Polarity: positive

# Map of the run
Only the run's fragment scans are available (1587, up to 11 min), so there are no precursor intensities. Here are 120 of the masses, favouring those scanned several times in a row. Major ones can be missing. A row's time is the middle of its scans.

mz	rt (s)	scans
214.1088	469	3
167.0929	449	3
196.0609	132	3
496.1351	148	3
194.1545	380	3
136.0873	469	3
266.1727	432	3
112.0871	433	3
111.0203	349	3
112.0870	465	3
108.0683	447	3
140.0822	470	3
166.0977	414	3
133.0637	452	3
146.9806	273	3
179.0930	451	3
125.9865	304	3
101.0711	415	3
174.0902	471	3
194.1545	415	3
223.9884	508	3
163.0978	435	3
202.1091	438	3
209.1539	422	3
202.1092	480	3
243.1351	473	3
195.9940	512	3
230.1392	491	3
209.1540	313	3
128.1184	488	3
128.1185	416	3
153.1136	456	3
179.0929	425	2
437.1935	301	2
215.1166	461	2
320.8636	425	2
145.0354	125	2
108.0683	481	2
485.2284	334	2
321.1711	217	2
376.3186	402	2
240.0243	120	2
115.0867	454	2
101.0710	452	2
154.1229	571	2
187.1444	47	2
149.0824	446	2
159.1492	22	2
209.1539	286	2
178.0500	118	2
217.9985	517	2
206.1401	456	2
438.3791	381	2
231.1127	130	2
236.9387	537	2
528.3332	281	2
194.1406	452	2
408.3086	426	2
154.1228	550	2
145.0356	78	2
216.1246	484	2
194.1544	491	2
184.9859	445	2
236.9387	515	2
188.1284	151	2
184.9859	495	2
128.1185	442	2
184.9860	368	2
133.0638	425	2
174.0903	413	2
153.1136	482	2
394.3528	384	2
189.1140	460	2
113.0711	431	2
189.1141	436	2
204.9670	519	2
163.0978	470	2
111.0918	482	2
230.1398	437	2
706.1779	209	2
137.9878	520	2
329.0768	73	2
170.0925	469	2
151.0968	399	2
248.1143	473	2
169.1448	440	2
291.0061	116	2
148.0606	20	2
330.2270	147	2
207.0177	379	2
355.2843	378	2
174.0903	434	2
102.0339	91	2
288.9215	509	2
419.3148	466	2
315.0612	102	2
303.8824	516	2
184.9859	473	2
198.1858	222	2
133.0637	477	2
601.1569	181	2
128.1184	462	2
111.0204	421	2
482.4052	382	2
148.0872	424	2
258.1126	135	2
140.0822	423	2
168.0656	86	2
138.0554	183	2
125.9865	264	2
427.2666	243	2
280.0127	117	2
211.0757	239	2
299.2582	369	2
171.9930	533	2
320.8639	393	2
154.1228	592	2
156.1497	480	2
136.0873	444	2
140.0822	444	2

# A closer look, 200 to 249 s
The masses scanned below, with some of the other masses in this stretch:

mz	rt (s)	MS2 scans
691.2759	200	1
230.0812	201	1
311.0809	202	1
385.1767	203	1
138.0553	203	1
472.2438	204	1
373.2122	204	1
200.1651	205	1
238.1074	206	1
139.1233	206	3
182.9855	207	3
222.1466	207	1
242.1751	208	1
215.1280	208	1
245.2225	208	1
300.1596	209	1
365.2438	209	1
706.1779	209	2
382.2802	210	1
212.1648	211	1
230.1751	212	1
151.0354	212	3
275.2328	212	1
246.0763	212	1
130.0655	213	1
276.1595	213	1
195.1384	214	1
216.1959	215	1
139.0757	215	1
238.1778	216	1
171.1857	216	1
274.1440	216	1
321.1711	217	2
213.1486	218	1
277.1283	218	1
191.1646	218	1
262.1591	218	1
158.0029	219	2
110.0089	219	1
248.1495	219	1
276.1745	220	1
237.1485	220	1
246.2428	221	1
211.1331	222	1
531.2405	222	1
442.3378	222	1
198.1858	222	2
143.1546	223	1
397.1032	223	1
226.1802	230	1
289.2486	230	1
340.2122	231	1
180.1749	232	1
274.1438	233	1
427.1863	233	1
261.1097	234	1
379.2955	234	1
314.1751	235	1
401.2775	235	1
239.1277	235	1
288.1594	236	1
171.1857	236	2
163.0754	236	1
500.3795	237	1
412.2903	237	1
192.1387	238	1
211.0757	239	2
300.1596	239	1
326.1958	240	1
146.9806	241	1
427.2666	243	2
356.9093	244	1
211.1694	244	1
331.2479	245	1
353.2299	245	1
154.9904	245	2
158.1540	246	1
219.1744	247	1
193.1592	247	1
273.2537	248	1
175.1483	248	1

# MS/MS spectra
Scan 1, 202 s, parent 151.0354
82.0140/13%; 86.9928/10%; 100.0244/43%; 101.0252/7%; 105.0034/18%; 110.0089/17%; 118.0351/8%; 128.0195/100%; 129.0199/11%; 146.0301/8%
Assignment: Probably not a sample metabolite as such: magnesium adduct ion, MgC5H7N2O2+. Confidence 0.79.

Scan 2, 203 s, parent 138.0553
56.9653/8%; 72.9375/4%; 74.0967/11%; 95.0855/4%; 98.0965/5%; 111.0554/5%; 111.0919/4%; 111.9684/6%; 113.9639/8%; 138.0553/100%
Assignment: Best ion formula, uncertain: C7H8NO2+. This ion alone may not settle the call.

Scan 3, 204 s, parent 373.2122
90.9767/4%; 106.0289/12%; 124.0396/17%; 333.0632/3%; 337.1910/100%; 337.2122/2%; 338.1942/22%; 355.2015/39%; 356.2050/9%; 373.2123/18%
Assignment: Best ion formula, uncertain: C21H29N2O4+. Confidence 0.85.
Peaks: m/z 373.2123 C21H29N2O4+ (precursor); m/z 355.2015 C21H27N2O3+ (loss of H2O); m/z 337.1910 C21H25N2O2+ (loss of 2 H2O); m/z 124.0396 C6H6NO2+; m/z 106.0289 C6H4NO+

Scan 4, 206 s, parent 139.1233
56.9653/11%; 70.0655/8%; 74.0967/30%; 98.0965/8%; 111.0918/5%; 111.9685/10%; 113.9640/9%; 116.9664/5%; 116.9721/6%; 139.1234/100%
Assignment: Best ion formula, uncertain: C8H15N2+. This spectrum alone may not be enough to confirm it. Confidence 0.73.
Peaks: m/z 139.1234 C8H15N2+ (precursor); m/z 111.0918 C6H11N2+ (loss of C2H4); m/z 98.0965 C6H12N+ (loss of C2H3N); m/z 74.0967 C4H12N+ (loss of C4H3N); m/z 70.0655 C4H8N+ (loss of C4H7N)

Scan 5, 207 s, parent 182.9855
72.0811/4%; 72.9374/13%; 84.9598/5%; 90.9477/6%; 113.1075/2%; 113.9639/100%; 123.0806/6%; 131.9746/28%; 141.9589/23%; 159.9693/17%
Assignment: Reads as inorganic or metal-containing ion. Confidence 0.80.

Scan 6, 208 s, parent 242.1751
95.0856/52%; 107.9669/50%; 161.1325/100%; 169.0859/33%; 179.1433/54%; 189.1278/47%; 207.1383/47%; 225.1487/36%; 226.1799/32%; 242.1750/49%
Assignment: Composition C13H24NO3+; not identified further. Confidence 1.00.
Peaks: m/z 242.1750 C13H24NO3+ (precursor); m/z 225.1487 C13H21O3+ (loss of NH3); m/z 207.1383 C13H19O2+ (loss of H2O + NH3); m/z 189.1278 C13H17O+ (loss of 2 H2O + NH3); m/z 179.1433 C12H19O+ (loss of CH5NO2); m/z 169.0859 C9H13O3+ (loss of C4H11N); m/z 161.1325 C12H17+; m/z 95.0856 C7H11+ (loss of C6H13NO3)

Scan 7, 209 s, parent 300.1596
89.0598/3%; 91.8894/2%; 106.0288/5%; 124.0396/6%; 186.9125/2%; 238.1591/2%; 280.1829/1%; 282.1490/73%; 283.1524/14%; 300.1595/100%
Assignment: Best ion formula, uncertain: C18H22NO3+. Confidence 0.80.
Chance of each structure for C18H21NO3 [M+H]+: Erythravine, COc1cc2c(cc1OC)C13CC(O)C=CC1=CCN3CC2 0.12; something else 0.88
Peaks: m/z 300.1595 C18H22NO3+ (precursor); m/z 282.1490 C18H20NO2+ (loss of H2O); m/z 124.0396 C6H6NO2+ (loss of C12H16O); m/z 106.0288 C6H4NO+ (loss of C12H18O2)

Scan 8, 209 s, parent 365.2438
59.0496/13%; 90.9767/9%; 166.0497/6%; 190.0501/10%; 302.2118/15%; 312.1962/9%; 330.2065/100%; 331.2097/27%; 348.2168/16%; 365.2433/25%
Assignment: C20H33N2O4+; most likely C20H32N2O4 as [M+H]+. No structure assigned. Confidence 0.77.
Peaks: m/z 365.2433 C20H33N2O4+ (precursor); m/z 348.2168 C20H30NO4+ (loss of NH3); m/z 330.2065 C20H28NO3+ (loss of H2O + NH3); m/z 312.1962 C20H26NO2+ (loss of 2 H2O + NH3); m/z 302.2118 C19H28NO2+ (loss of CH5NO2); m/z 190.0501 C10H8NO3+; m/z 166.0497 C8H8NO3+ (loss of C12H25NO); m/z 59.0496 C3H7O+

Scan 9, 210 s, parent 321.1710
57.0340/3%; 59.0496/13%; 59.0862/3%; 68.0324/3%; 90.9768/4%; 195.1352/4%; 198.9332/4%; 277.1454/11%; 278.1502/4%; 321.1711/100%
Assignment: Small ions: 59.0496 C3H7O+, 57.0340 C3H5O+.

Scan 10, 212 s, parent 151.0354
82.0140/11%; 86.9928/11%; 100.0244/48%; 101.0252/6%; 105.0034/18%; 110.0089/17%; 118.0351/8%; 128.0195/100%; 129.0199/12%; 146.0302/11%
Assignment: Probably not a sample metabolite as such: magnesium adduct ion, MgC5H7N2O2+. Confidence 0.79.

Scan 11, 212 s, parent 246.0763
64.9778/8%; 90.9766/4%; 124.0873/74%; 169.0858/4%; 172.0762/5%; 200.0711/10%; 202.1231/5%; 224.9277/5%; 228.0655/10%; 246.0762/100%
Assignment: Precursor loses H2O to 228.0655, CH2O2 to 200.0711. Small ions: 124.0873 C6H10N3+.

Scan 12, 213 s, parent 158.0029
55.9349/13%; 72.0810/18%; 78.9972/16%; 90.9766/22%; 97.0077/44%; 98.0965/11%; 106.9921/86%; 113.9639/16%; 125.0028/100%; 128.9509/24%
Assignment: Unknown.

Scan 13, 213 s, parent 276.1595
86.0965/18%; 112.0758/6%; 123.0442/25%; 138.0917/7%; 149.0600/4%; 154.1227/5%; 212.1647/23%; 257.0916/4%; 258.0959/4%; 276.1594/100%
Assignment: C16H22NO3+; most likely C16H21NO3 as [M+H]+. No structure assigned. Confidence 0.95.
Chance of each structure for C16H21NO3 [M+H]+: O=C(C=CCCc1ccc(O)c(O)c1)N1CCCCC1 (in silico) 0.21; something else 0.79
Peaks: m/z 276.1594 C16H22NO3+ (precursor); m/z 154.1227 C9H16NO+ (loss of C7H6O2); m/z 149.0600 C9H9O2+ (loss of C7H13NO); m/z 138.0917 C8H12NO+ (loss of C8H10O2); m/z 123.0442 C7H7O2+ (loss of C9H15NO); m/z 112.0758 C6H10NO+ (loss of C10H12O2); m/z 86.0965 C5H12N+ (loss of C11H10O3)

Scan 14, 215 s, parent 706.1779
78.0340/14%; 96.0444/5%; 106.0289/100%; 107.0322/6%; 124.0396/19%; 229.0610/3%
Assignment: Best ion formula, uncertain: C36H28N5O11+. Confidence 0.80. Likely class: Carboxylic acids and derivatives.
Peaks: m/z 124.0396 C6H6NO2+; m/z 106.0289 C6H4NO+; m/z 96.0444 C5H6NO+; m/z 78.0340 C5H4N+

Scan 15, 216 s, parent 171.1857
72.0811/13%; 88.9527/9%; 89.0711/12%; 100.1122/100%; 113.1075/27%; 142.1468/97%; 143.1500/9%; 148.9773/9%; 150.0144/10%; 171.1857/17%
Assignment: C10H23N2+; most likely C10H22N2 as [M+H]+. No structure assigned. Confidence 0.88.
Chance of each structure for C10H22N2 [M+H]+: N,N,N',N'-tetraethylethene-1,2-diamine, CCN(C=CN(CC)CC)CC 0.15; something else 0.85
Peaks: m/z 171.1857 C10H23N2+ (precursor); m/z 113.1075 C6H13N2+ (loss of C4H10); m/z 100.1122 C6H14N+ (loss of C4H9N); m/z 72.0811 C4H10N+ (loss of C6H13N)

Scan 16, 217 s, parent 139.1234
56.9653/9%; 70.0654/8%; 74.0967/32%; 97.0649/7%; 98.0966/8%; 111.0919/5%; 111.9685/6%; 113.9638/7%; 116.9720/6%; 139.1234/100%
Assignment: Best ion formula, uncertain: C8H15N2+. This spectrum alone may not be enough to confirm it. Confidence 0.73.
Peaks: m/z 139.1234 C8H15N2+ (precursor); m/z 111.0919 C6H11N2+ (loss of C2H4); m/z 98.0966 C6H12N+ (loss of C2H3N); m/z 74.0967 C4H12N+ (loss of C4H3N); m/z 70.0654 C4H8N+ (loss of C4H7N)

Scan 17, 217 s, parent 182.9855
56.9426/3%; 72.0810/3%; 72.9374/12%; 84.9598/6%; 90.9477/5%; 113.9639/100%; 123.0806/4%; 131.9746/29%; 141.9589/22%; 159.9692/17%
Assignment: Reads as inorganic or metal-containing ion. Confidence 0.80.

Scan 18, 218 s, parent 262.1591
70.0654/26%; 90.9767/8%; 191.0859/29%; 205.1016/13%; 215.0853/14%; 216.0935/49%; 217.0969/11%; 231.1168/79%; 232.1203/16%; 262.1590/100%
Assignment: Composition C19H20N+; not identified further. Confidence 1.00. Likely class: Dibenzocycloheptenes.
Peaks: m/z 262.1590 C19H20N+ (precursor); m/z 231.1168 C18H15+ (loss of CH5N); m/z 216.0935 C17H12+•; m/z 205.1016 C16H13+ (loss of C3H7N); m/z 191.0859 C15H11+ (loss of C4H9N); m/z 70.0654 C4H8N+ (loss of C15H12)

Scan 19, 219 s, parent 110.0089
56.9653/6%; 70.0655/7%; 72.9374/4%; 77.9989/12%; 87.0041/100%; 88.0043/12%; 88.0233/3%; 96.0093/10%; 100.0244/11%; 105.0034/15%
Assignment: Probably not a sample metabolite as such: magnesium adduct ion, MgC3H4NO2+. Confidence 0.94.

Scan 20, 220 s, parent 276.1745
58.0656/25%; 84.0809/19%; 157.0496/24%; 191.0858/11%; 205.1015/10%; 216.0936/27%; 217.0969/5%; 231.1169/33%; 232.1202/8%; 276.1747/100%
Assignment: C20H22N+; most likely C20H21N as [M+H]+. No structure assigned. Confidence 0.95. Likely class: Dibenzocycloheptenes.
Chance of each structure for C20H21N [M+H]+: cyclobenzaprine, CN(C)CCC=C1c2ccccc2C=Cc2ccccc21 0.45; CN(C)CCC=C1C=c2ccccc2=Cc2ccccc21 0.06; something else 0.49
Peaks: m/z 276.1747 C20H22N+ (precursor); m/z 231.1169 C18H15+ (loss of C2H7N); m/z 216.0936 C17H12+•; m/z 205.1015 C16H13+ (loss of C4H9N); m/z 191.0858 C15H11+ (loss of C5H11N); m/z 84.0809 C5H10N+ (loss of C15H12); m/z 58.0656 C3H8N+

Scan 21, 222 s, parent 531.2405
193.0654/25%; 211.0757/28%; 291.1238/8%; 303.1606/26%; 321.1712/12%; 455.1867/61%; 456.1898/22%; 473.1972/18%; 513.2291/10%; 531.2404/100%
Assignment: Best formula C23H28F2N10O3 as [M+H]+; not identified further.
Peaks: m/z 531.2404 C23H29F2N10O3+ (precursor); m/z 513.2291 C23H27F2N10O2+ (loss of H2O); m/z 473.1972 C20H23F2N10O2+ (loss of C3H6O); m/z 455.1867 C20H21F2N10O+ (loss of C3H8O2)

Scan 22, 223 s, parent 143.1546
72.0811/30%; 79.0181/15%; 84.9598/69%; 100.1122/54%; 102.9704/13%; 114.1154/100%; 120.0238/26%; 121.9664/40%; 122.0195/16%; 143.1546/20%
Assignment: C8H19N2+; most likely C8H18N2 as [M+H]+. No structure assigned. Confidence 0.73.
Peaks: m/z 143.1546 C8H19N2+ (precursor); m/z 100.1122 C6H14N+ (loss of C2H5N); m/z 72.0811 C4H10N+ (loss of C4H9N)

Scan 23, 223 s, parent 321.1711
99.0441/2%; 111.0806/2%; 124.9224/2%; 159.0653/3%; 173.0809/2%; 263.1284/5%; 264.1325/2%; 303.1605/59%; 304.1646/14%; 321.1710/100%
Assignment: Precursor loses H2O to 303.1605. Small ions: 159.0653 C7H11O4+.

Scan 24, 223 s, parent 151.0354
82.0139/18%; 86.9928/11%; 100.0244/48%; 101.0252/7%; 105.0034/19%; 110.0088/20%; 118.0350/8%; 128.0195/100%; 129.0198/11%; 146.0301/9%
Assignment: Probably not a sample metabolite as such: magnesium adduct ion, MgC5H7N2O2+. Confidence 0.79.

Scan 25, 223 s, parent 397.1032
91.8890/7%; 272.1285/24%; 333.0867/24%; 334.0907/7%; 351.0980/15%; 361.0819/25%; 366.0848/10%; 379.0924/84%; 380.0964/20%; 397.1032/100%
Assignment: Ranked ion formulas (unconfirmed): C20H17N2O7+, score 0.93. Top candidate: [M+H]+ of C20H16N2O7. Under C20H17N2O7+: peaks explained: 379.0924 C20H15N2O6+, 361.0819 C20H13N2O5+, 351.0980 C19H15N2O5+, 333.0867 C19H13N2O4+. Precursor loses H2O to 379.0924, 2 H2O to 361.0819, CH2O2 to 351.0980, CH2O2 + H2O to 333.0867.

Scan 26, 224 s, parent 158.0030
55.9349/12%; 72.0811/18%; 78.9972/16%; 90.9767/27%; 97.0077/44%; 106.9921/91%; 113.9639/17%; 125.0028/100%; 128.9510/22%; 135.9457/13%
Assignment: No annotation.

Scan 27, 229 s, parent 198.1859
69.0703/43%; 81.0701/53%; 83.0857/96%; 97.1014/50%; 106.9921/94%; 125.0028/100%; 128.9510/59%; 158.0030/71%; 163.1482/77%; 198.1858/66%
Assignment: Best ion formula, uncertain: C12H24NO+. Confidence 0.57.
Peaks: m/z 198.1858 C12H24NO+ (precursor); m/z 163.1482 C12H19+ (loss of H2O + NH3); m/z 97.1014 C7H13+ (loss of C5H11NO); m/z 83.0857 C6H11+ (loss of C6H13NO); m/z 81.0701 C6H9+ (loss of C6H15NO); m/z 69.0703 C5H9+ (loss of C7H15NO)

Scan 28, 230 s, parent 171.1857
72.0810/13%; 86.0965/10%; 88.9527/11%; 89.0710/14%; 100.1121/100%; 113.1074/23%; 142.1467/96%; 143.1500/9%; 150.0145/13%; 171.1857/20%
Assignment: C10H23N2+; most likely C10H22N2 as [M+H]+. No structure assigned. Confidence 0.88.
Chance of each structure for C10H22N2 [M+H]+: N,N,N',N'-tetraethylethene-1,2-diamine, CCN(C=CN(CC)CC)CC 0.15; something else 0.85
Peaks: m/z 171.1857 C10H23N2+ (precursor); m/z 113.1074 C6H13N2+ (loss of C4H10); m/z 100.1121 C6H14N+ (loss of C4H9N); m/z 86.0965 C5H12N+ (loss of C5H11N); m/z 72.0810 C4H10N+ (loss of C6H13N)

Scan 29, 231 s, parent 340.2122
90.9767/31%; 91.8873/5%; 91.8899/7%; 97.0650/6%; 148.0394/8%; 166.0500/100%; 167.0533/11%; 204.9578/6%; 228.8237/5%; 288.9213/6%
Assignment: Best ion formula, uncertain: C18H30NO5+. Confidence 0.68.
Peaks: m/z 166.0500 C8H8NO3+ (loss of C10H22O2); m/z 148.0394 C8H6NO2+; m/z 97.0650 C6H9O+

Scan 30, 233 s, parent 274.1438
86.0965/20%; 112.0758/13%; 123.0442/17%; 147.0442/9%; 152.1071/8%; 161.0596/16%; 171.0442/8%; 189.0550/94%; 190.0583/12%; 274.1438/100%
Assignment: Tentatively O=C(C=CC=Cc1ccc(O)c(O)c1)N1CCCCC1 (C16H19NO3, [M+H]+). Confidence 0.66.
Chance of each structure for C16H19NO3 [M+H]+: O=C(C=CC=Cc1ccc(O)c(O)c1)N1CCCCC1 0.66; something else 0.34
Peaks: m/z 274.1438 C16H20NO3+ (precursor); m/z 189.0550 C11H9O3+ (loss of C5H11N); m/z 171.0442 C11H7O2+ (loss of C5H13NO); m/z 161.0596 C10H9O2+ (loss of C6H11NO); m/z 152.1071 C9H14NO+ (loss of C7H6O2); m/z 147.0442 C9H7O2+ (loss of C7H13NO); m/z 123.0442 C7H7O2+ (loss of C9H13NO); m/z 112.0758 C6H10NO+ (loss of C10H10O2); m/z 86.0965 C5H12N+ (loss of C11H8O3)

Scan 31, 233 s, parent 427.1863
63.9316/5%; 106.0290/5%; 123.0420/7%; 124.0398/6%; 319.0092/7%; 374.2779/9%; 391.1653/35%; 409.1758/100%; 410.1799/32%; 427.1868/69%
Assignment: C23H27N2O6+; most likely C23H26N2O6 as [M+H]+. No structure assigned. Confidence 0.89.
Peaks: m/z 427.1868 C23H27N2O6+ (precursor); m/z 409.1758 C23H25N2O5+ (loss of H2O); m/z 391.1653 C23H23N2O4+ (loss of 2 H2O); m/z 124.0398 C6H6NO2+; m/z 106.0290 C6H4NO+

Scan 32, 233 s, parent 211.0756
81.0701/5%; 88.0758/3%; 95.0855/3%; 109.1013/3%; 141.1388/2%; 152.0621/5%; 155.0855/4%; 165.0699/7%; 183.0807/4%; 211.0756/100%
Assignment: Best ion formula, uncertain: C14H11O2+.

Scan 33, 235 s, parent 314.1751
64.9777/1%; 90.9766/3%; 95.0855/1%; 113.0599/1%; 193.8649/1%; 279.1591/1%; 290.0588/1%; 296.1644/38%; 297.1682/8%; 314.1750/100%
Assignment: Best ion formula, uncertain: C19H24NO3+. Confidence 0.88.
Peaks: m/z 314.1750 C19H24NO3+ (precursor); m/z 296.1644 C19H22NO2+ (loss of H2O)

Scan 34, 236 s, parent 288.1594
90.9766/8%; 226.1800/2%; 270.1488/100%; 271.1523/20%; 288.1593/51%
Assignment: C17H22NO3+; most likely C17H21NO3 as [M+H]+. No structure assigned. Confidence 0.95.
Chance of each structure for C17H21NO3 [M+H]+: Ritodrine, CC(NCCc1ccc(O)cc1)C(O)c1ccc(O)cc1 0.31; something else 0.69
Peaks: m/z 288.1593 C17H22NO3+ (precursor); m/z 270.1488 C17H20NO2+ (loss of H2O)

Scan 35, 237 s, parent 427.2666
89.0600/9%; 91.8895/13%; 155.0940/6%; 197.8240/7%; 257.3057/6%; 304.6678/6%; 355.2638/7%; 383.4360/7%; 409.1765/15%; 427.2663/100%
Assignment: Composition C21H40NaO7+; not identified further. This ion alone may not settle the call.

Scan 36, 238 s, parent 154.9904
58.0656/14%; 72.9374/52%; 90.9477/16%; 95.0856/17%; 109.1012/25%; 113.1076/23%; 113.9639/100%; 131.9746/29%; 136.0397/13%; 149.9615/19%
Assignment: Probably not a sample metabolite as such: iron adduct ion, FeC4H7N2O+. Confidence 0.94.

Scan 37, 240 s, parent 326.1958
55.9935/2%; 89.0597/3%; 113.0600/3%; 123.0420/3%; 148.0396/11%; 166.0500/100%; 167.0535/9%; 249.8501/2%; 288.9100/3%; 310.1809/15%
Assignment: Ranked ion formulas (unconfirmed): C17H28NO5+, score 0.35.

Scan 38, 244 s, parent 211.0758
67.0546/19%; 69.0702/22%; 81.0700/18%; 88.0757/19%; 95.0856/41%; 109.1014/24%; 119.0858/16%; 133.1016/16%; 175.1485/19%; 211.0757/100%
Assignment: Small ions: 133.1016 C10H13+, 88.0757 C4H10NO+, 69.0702 C5H9+.

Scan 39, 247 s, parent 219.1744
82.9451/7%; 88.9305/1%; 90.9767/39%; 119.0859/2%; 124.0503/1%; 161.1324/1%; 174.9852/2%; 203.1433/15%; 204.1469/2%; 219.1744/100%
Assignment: Composition C15H23O+; not identified further. A better scan would help confirm this.

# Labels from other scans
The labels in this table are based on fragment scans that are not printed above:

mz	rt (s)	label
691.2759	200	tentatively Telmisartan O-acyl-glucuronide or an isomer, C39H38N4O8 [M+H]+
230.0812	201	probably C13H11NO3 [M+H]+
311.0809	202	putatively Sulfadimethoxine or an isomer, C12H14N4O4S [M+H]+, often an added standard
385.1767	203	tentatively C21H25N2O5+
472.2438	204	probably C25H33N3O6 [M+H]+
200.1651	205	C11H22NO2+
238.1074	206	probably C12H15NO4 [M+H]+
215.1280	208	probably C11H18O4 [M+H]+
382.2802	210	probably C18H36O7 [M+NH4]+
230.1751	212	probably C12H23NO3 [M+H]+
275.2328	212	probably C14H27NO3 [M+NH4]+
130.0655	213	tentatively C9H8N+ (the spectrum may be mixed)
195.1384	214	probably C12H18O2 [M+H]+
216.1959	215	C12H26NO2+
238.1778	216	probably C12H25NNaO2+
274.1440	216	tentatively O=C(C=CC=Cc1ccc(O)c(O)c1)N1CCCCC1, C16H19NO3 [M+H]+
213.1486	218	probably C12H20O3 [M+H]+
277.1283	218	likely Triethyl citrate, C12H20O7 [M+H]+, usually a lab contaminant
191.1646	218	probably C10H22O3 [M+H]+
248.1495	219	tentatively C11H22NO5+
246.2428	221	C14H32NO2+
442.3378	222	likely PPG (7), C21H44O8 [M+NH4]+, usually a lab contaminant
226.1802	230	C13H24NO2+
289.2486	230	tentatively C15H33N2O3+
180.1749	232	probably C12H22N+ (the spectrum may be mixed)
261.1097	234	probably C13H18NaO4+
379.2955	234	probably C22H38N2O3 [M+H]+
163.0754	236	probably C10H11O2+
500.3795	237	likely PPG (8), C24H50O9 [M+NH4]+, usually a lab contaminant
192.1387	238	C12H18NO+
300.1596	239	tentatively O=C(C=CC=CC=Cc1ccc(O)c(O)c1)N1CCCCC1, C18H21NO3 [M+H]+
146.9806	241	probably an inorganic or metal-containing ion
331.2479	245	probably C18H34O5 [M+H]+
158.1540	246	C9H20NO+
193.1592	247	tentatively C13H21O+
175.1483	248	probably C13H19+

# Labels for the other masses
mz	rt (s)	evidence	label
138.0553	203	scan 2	tentatively C7H8NO2+
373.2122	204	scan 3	tentatively C21H29N2O4+
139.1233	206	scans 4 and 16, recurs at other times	tentatively C8H15N2+ (perhaps background, or a peak's tail)
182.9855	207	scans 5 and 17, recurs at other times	probably an inorganic or metal-containing ion (perhaps background, or a peak's tail)
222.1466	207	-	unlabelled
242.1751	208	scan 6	C13H24NO3+
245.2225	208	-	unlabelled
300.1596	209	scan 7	tentatively C18H22NO3+
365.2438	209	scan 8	probably C20H32N2O4 [M+H]+
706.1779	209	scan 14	tentatively C36H28N5O11+
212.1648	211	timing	probably [M+H-H2O]+ of the molecule that gives 230.1751 (C12H23NO3)
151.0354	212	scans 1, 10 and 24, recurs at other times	probably a magnesium adduct ion (perhaps background, or a peak's tail)
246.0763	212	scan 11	unlabelled
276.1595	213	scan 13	probably C16H21NO3 [M+H]+
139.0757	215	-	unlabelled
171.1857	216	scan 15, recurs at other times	probably C10H22N2 [M+H]+ (perhaps background, or a peak's tail)
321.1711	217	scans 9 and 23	unlabelled
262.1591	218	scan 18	C19H20N+
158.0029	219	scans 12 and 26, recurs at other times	unlabelled (perhaps background, or a peak's tail)
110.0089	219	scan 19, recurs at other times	probably a magnesium adduct ion (perhaps background, or a peak's tail)
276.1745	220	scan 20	probably C20H21N [M+H]+
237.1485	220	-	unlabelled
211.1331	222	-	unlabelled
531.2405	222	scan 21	probably C23H28F2N10O3 [M+H]+
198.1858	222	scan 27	tentatively C12H24NO+
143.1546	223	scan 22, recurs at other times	probably C8H18N2 [M+H]+ (perhaps background, or a peak's tail)
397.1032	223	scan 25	unlabelled
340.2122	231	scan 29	tentatively C18H30NO5+
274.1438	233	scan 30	tentatively O=C(C=CC=Cc1ccc(O)c(O)c1)N1CCCCC1, C16H19NO3 [M+H]+
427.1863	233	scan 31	probably C23H26N2O6 [M+H]+
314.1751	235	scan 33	tentatively C19H24NO3+
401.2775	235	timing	probably [M+Na]+ of the molecule that gives 379.2955 (C22H38N2O3)
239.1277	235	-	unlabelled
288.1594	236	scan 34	probably C17H21NO3 [M+H]+
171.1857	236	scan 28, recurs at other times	probably C10H22N2 [M+H]+ (perhaps background, or a peak's tail)
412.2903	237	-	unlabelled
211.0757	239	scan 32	tentatively C14H11O2+
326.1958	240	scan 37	unlabelled
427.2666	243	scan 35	probably C21H40NaO7+
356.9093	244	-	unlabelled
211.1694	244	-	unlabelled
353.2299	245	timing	probably [M+Na]+ of the molecule that gives 331.2479 (C18H34O5)
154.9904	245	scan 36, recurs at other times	probably an iron adduct ion (perhaps background, or a peak's tail)
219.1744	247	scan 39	probably C15H23O+
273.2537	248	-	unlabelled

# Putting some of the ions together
- At 212 s, 2 masses probably come from one molecule, C12H23NO3: 230.1751 [M+H]+ and 212.1648 [M+H-H2O]+.
- At 234 s, 2 masses probably come from one molecule, C22H38N2O3: 379.2955 [M+H]+ and 401.2775 [M+Na]+.
- At 245 s, 2 masses probably come from one molecule, C18H34O5: 331.2479 [M+H]+ and 353.2299 [M+Na]+.